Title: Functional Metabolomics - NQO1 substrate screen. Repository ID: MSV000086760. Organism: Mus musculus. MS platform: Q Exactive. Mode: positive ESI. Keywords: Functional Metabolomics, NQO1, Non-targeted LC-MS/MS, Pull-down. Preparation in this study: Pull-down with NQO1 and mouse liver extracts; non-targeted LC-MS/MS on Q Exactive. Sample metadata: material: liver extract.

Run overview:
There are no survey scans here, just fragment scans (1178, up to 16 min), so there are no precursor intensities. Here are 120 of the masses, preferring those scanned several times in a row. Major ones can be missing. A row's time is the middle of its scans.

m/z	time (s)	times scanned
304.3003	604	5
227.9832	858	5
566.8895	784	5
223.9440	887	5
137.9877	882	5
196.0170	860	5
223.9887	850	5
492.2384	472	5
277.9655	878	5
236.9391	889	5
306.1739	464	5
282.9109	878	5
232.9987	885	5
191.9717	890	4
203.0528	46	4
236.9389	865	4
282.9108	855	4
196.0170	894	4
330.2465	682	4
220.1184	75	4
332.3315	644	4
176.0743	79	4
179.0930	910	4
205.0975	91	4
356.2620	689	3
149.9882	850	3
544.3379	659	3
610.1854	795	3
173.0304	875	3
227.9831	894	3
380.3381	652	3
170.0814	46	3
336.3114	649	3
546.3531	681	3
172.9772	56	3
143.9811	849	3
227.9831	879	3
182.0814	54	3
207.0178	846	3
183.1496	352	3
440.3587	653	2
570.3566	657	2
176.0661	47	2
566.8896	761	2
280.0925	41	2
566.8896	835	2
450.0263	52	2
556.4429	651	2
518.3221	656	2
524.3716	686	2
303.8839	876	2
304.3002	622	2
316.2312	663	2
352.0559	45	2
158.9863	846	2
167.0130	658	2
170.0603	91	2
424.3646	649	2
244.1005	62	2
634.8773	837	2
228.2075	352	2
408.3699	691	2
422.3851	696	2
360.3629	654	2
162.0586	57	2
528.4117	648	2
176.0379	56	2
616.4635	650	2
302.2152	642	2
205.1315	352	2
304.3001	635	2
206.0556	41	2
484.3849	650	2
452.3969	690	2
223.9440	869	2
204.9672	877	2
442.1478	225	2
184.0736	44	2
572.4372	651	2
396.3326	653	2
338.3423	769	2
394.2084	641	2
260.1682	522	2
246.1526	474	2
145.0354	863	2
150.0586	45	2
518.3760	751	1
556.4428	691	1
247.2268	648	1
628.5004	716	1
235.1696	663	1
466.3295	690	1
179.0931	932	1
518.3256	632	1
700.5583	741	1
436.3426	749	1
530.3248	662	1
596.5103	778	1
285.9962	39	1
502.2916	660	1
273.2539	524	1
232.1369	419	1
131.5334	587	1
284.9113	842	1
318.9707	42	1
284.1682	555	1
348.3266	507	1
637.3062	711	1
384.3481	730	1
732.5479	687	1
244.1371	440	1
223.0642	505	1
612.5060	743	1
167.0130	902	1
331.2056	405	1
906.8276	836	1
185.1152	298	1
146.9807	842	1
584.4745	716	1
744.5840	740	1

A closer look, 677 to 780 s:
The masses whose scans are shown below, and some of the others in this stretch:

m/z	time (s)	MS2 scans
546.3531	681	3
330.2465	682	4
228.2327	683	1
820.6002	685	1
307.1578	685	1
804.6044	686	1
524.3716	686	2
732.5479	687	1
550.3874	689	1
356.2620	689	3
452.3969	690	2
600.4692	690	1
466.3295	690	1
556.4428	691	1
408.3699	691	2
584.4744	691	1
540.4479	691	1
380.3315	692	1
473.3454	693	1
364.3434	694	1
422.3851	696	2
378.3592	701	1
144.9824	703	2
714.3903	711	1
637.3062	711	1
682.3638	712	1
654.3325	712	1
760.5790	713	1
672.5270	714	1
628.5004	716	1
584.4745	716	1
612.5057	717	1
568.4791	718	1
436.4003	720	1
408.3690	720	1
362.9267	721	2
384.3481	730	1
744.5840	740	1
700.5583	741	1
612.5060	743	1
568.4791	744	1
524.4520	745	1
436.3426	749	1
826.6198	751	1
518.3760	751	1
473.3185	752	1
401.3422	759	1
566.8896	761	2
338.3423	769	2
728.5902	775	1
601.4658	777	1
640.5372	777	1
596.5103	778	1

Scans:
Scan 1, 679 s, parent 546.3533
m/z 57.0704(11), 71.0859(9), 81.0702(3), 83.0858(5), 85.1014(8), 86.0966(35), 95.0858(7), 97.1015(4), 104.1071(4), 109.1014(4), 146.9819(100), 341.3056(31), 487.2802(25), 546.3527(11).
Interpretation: Precursor loses C3H9N to 487.2802. Likely formula C26H54NO7P ([M+Na]+, ion C26H54NNaO7P+). (p = 0.99) Class: Glycerophospholipids.

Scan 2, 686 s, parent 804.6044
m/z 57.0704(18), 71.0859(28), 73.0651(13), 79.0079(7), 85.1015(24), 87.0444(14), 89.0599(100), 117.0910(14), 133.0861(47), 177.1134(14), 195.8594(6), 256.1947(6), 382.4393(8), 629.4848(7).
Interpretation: Tentatively CCCCCCCCCCCCCCOCCOCCOCCOCCOCCOCCOCCOCCOCCOCCOCCOCCOCCO or a related isomer (C40H82O14, [M+NH4]+). (p = 0.50) Class: Organooxygen compounds.

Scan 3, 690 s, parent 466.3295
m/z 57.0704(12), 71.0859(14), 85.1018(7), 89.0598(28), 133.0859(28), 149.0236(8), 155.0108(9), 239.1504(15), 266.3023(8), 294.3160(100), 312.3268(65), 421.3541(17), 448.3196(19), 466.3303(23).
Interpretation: Precursor loses H2O to 448.3196. Likely formula C23H48NO6P ([M+H]+, ion C23H49NO6P+). (p = 0.79). Class: Glycerophospholipids.
Possible structures for C23H48NO6P [M+H]+ (probability): CCCCCCCCC=CCCCCCCCCC(CN)OP(=O)(O)OCC(O)CO 0.04 | CCCCCCCCC=CCCCCCCCCNCCOP(=O)(O)OCC(O)CO (in silico) 0.04 | not listed 0.92

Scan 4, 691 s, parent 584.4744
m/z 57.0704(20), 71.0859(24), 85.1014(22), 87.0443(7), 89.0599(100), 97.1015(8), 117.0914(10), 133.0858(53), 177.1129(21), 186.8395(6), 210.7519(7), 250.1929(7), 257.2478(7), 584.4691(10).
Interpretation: Tentatively CCCCCCCCCCCCCCOCCOCCOCCOCCOCCOCCOCCOCCO or a related isomer (C30H62O9, [M+NH4]+). (p = 0.60)

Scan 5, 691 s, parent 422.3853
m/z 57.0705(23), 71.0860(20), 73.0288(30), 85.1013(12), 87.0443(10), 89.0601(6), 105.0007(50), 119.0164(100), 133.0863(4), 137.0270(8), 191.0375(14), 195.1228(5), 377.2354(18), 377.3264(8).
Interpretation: Ion formula C23H52NO5+; adduct and structure open. A better scan would help confirm this. Much of the strong signal is not assigned to this ion.

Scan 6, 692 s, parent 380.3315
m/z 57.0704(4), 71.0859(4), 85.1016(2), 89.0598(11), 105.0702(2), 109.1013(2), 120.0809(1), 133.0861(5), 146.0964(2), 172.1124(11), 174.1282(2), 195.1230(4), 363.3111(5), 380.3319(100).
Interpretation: Formula: undetermined. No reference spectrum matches.

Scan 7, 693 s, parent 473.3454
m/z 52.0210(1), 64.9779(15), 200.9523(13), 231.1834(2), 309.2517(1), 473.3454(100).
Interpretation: Ion formula C24H50NaO7+; adduct and structure open. This ion alone may not settle the call.

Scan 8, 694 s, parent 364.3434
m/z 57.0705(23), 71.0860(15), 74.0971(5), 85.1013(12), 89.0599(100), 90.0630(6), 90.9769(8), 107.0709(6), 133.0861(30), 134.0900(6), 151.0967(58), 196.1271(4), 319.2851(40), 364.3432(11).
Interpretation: Precursor loses C2H7N to 319.2851. Tentatively 2-[2-(2-tetradecoxyethoxy)ethoxy]ethanol, CCCCCCCCCCCCCCOCCOCCOCCO or a related isomer (C20H42O4, [M+NH4]+). (p = 0.50)

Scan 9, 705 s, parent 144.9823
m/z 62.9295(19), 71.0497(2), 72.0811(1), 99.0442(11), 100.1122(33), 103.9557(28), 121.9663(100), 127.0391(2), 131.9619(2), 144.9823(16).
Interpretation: Likely inorganic or metal-containing ion. A better scan would help confirm this. (p = 0.78)

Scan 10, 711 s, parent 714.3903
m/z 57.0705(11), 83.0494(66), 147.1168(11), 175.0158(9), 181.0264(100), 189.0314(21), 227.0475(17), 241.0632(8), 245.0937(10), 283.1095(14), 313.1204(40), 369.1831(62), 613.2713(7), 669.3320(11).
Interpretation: Precursor loses C2H7N to 669.3320. Formula: undetermined. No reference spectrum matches.

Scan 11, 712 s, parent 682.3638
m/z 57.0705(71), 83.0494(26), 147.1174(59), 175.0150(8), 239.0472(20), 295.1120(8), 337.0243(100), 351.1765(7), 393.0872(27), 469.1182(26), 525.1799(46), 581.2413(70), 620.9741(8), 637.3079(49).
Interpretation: Formula: undetermined. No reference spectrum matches.

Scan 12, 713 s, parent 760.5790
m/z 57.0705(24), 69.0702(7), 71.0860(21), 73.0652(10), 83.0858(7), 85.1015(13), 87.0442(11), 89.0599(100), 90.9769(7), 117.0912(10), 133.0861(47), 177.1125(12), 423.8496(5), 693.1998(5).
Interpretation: Tentatively CCCCCCCCCCCCCCOCCOCCOCCOCCOCCOCCOCCOCCOCCOCCOCCOCCO or a related isomer (C38H78O13, [M+NH4]+). (p = 0.52) Class: Organooxygen compounds.

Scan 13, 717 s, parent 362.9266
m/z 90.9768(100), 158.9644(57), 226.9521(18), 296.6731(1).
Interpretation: Likely salt cluster ion. (p = 0.80)

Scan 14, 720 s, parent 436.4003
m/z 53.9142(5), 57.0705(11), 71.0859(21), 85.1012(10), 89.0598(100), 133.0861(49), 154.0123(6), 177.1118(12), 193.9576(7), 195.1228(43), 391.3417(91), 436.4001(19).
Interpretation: Precursor loses C2H7N to 391.3417. Tentatively 2-[2-[2-(2-hexadecoxyethoxy)ethoxy]ethoxy]ethanol, CCCCCCCCCCCCCCCCOCCOCCOCCOCCO or a related isomer (C24H50O5, [M+NH4]+). (p = 0.58)

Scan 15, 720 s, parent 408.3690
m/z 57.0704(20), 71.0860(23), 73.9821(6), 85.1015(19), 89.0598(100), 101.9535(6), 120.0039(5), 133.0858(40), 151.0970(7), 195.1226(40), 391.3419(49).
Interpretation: Precursor loses NH3 to 391.3419. Tentatively 2-[2-[2-(2-tetradecoxyethoxy)ethoxy]ethoxy]ethanol, CCCCCCCCCCCCCCOCCOCCOCCOCCO or a related isomer (C22H46O5, [M+NH4]+). (p = 0.69)

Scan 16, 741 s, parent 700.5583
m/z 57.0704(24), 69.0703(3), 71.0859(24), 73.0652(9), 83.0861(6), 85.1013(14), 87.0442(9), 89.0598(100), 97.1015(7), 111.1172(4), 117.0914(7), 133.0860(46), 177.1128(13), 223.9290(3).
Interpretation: Tentatively CCCCCCCCCCCCCCCCOCCOCCOCCOCCOCCOCCOCCOCCOCCOCCO or a related isomer (C36H74O11, [M+NH4]+). (p = 0.50)

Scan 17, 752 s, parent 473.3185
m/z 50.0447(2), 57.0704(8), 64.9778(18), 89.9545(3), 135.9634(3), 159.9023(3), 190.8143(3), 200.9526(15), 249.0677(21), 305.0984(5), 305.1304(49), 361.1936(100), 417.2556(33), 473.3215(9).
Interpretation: Precursor loses C4H8 to 417.2556. Likely formula C29H45O3P ([M+H]+, ion C29H46O3P+). (p = 0.89).
Possible structures for C29H45O3P [M+H]+ (probability): CC(C)(C)c1ccc(OP(C)(=O)Oc2ccc(C(C)(C)C)cc2C(C)(C)C)c(C(C)(C)C)c1 0.25 | bis(2,4-ditert-butylphenyl) methyl phosphite, COP(Oc1ccc(C(C)(C)C)cc1C(C)(C)C)Oc1ccc(C(C)(C)C)cc1C(C)(C)C 0.14 | Cc1cc(C(C)(C)C)c(OP(O)Oc2ccc(C(C)(C)C)cc2C(C)(C)C)c(C(C)(C)C)c1 0.11 | not listed 0.50

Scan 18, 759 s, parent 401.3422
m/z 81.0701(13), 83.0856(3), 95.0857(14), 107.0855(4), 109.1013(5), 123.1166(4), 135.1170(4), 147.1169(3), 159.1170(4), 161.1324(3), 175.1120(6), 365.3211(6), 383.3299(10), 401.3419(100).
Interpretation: Precursor loses 2 H2O to 365.3211. Likely 7-Oxocholesterol, CC(C)CCCC(C)C1CCC2C3C(=O)C=C4CC(O)CCC4(C)C3CCC12C or a close isomer (C27H44O2, [M+H]+). (p = 0.76). Class: Steroids and steroid derivatives.
Possible structures for C27H44O2 [M+H]+ (probability): 7-Oxocholesterol, CC(C)CCCC(C)C1CCC2C3C(=O)C=C4CC(O)CCC4(C)C3CCC12C 0.35 | CC(C)CCCC(C)C1CCC2C3C(=O)C4OC45CCCCC5(C)C3CCC12C 0.06 | CC(C)CCCC(C)C1CCC2C3C(C=O)=C4CC(O)CCC4(C)C3CCC12C 0.04 | CC(C)CCCC(C)C1CCC2C3C(=O)C=C4CCCC(O)C4(C)C3CCC12C 0.04 | CC(C)CCCC(C)C1CCC2C3=C(CCC21C)C1(C)CCC(O)CC1C(=O)C3 (in silico) 0.03 | not listed 0.48

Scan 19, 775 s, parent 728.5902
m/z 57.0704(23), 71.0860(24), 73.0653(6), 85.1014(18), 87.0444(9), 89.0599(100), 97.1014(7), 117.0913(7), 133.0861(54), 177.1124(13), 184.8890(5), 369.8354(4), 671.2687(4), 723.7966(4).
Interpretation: Tentatively CCCCCCCCCCCCCCCCCCOCCOCCOCCOCCOCCOCCOCCOCCOCCOCCO or a related isomer (C38H78O11, [M+NH4]+). (p = 0.69)

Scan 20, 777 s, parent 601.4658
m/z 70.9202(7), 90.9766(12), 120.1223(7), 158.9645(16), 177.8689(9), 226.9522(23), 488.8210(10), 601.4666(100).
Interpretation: Ion formula C32H66NaO8+; adduct and structure open. This ion alone may not settle the call.

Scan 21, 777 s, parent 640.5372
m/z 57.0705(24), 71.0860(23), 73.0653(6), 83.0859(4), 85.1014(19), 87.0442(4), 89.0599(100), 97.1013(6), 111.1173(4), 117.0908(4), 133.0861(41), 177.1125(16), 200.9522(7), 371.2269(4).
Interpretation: Tentatively CCCCCCCCCCCCCCCCCCOCCOCCOCCOCCOCCOCCOCCOCCO or a related isomer (C34H70O9, [M+NH4]+). (p = 0.62)

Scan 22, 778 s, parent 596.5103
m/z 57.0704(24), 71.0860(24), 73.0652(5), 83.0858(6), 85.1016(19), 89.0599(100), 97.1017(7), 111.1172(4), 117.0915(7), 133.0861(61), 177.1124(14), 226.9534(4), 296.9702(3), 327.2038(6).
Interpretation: Tentatively CCCCCCCCCCCCCCCCCCOCCOCCOCCOCCOCCOCCOCCO or a related isomer (C32H66O8, [M+NH4]+). (p = 0.50)

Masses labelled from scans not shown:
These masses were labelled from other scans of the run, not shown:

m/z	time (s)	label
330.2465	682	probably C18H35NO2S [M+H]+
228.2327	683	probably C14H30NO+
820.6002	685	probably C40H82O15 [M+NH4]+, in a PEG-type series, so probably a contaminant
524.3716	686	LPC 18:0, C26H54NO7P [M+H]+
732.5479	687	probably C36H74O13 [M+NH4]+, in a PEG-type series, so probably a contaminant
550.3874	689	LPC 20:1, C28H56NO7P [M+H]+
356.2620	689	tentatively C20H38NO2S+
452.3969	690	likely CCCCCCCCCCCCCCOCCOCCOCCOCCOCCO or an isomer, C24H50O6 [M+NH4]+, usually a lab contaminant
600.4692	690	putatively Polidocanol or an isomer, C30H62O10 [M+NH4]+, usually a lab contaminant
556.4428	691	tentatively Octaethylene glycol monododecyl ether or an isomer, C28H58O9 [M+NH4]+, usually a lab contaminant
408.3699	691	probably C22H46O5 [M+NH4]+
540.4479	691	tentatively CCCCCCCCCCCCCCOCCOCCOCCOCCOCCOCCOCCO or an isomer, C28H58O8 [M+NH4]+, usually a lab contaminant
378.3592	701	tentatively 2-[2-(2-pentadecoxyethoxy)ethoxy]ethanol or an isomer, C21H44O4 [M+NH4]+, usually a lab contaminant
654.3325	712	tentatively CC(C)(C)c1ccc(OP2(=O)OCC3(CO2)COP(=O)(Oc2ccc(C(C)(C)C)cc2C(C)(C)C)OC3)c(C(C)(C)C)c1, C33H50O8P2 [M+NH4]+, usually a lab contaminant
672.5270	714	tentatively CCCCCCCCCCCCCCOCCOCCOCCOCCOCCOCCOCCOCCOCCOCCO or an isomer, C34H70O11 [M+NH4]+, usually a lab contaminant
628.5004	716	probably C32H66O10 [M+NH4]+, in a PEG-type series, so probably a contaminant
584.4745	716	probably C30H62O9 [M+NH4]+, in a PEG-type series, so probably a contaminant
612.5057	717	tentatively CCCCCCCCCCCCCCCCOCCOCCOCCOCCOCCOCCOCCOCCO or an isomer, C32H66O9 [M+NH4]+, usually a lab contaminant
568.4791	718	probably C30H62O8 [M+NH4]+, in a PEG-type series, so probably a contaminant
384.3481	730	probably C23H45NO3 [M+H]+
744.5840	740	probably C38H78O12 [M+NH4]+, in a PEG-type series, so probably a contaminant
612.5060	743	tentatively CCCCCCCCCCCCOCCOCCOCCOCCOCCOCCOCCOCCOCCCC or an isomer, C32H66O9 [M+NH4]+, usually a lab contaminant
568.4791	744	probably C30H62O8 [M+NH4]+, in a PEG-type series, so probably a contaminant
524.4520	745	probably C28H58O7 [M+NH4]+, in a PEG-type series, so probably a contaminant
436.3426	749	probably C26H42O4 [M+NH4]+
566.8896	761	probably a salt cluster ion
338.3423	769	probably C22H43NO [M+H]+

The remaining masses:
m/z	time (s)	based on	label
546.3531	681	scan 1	probably C26H54NO7P [M+Na]+
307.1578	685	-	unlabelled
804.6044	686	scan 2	tentatively CCCCCCCCCCCCCCOCCOCCOCCOCCOCCOCCOCCOCCOCCOCCOCCOCCOCCO or an isomer, C40H82O14 [M+NH4]+, usually a lab contaminant
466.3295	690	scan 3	probably C23H48NO6P [M+H]+
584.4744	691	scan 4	tentatively CCCCCCCCCCCCCCOCCOCCOCCOCCOCCOCCOCCOCCO or an isomer, C30H62O9 [M+NH4]+, usually a lab contaminant
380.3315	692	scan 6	unlabelled
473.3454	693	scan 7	probably C24H50NaO7+
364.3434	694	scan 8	tentatively 2-[2-(2-tetradecoxyethoxy)ethoxy]ethanol or an isomer, C20H42O4 [M+NH4]+, usually a lab contaminant
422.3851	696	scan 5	probably C23H52NO5+ (the spectrum may be mixed)
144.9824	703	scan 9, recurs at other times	probably an inorganic or metal-containing ion (perhaps background, or a peak's tail)
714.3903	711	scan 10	unlabelled
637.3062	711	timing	probably [M+H]+ of the molecule that gives 654.3325 (C33H50O8P2), usually a lab contaminant
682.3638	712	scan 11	unlabelled
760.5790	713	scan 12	tentatively CCCCCCCCCCCCCCOCCOCCOCCOCCOCCOCCOCCOCCOCCOCCOCCOCCO or an isomer, C38H78O13 [M+NH4]+, usually a lab contaminant
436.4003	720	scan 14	tentatively 2-[2-[2-(2-hexadecoxyethoxy)ethoxy]ethoxy]ethanol or an isomer, C24H50O5 [M+NH4]+, usually a lab contaminant
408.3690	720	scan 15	tentatively 2-[2-[2-(2-tetradecoxyethoxy)ethoxy]ethoxy]ethanol or an isomer, C22H46O5 [M+NH4]+, usually a lab contaminant
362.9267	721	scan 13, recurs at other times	probably a salt cluster ion (perhaps background, or a peak's tail)
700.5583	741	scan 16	tentatively CCCCCCCCCCCCCCCCOCCOCCOCCOCCOCCOCCOCCOCCOCCOCCO or an isomer, C36H74O11 [M+NH4]+, usually a lab contaminant
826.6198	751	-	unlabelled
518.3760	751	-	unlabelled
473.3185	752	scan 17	probably C29H45O3P [M+H]+
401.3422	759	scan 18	likely 7-Oxocholesterol or an isomer, C27H44O2 [M+H]+
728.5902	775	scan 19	tentatively CCCCCCCCCCCCCCCCCCOCCOCCOCCOCCOCCOCCOCCOCCOCCOCCO or an isomer, C38H78O11 [M+NH4]+, usually a lab contaminant
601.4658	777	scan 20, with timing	probably [M+Na]+ of the molecule that gives 596.5103 (tentatively CCCCCCCCCCCCCCCCCCOCCOCCOCCOCCOCCOCCOCCO or an isomer), usually a lab contaminant
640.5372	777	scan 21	tentatively CCCCCCCCCCCCCCCCCCOCCOCCOCCOCCOCCOCCOCCOCCO or an isomer, C34H70O9 [M+NH4]+, usually a lab contaminant
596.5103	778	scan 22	tentatively CCCCCCCCCCCCCCCCCCOCCOCCOCCOCCOCCOCCOCCO or an isomer, C32H66O8 [M+NH4]+, usually a lab contaminant

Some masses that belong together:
- At 712 s, 2 masses probably come from one molecule, tentatively CC(C)(C)c1ccc(OP2(=O)OCC3(CO2)COP(=O)(Oc2ccc(C(C)(C)C)cc2C(C)(C)C)OC3)c(C(C)(C)C)c1 (C33H50O8P2), usually a lab contaminant: 654.3325 [M+NH4]+ and 637.3062 [M+H]+.
- At 778 s, 2 masses probably come from one molecule, tentatively CCCCCCCCCCCCCCCCCCOCCOCCOCCOCCOCCOCCOCCO or an isomer (C32H66O8), usually a lab contaminant: 596.5103 [M+NH4]+ and 601.4658 [M+Na]+.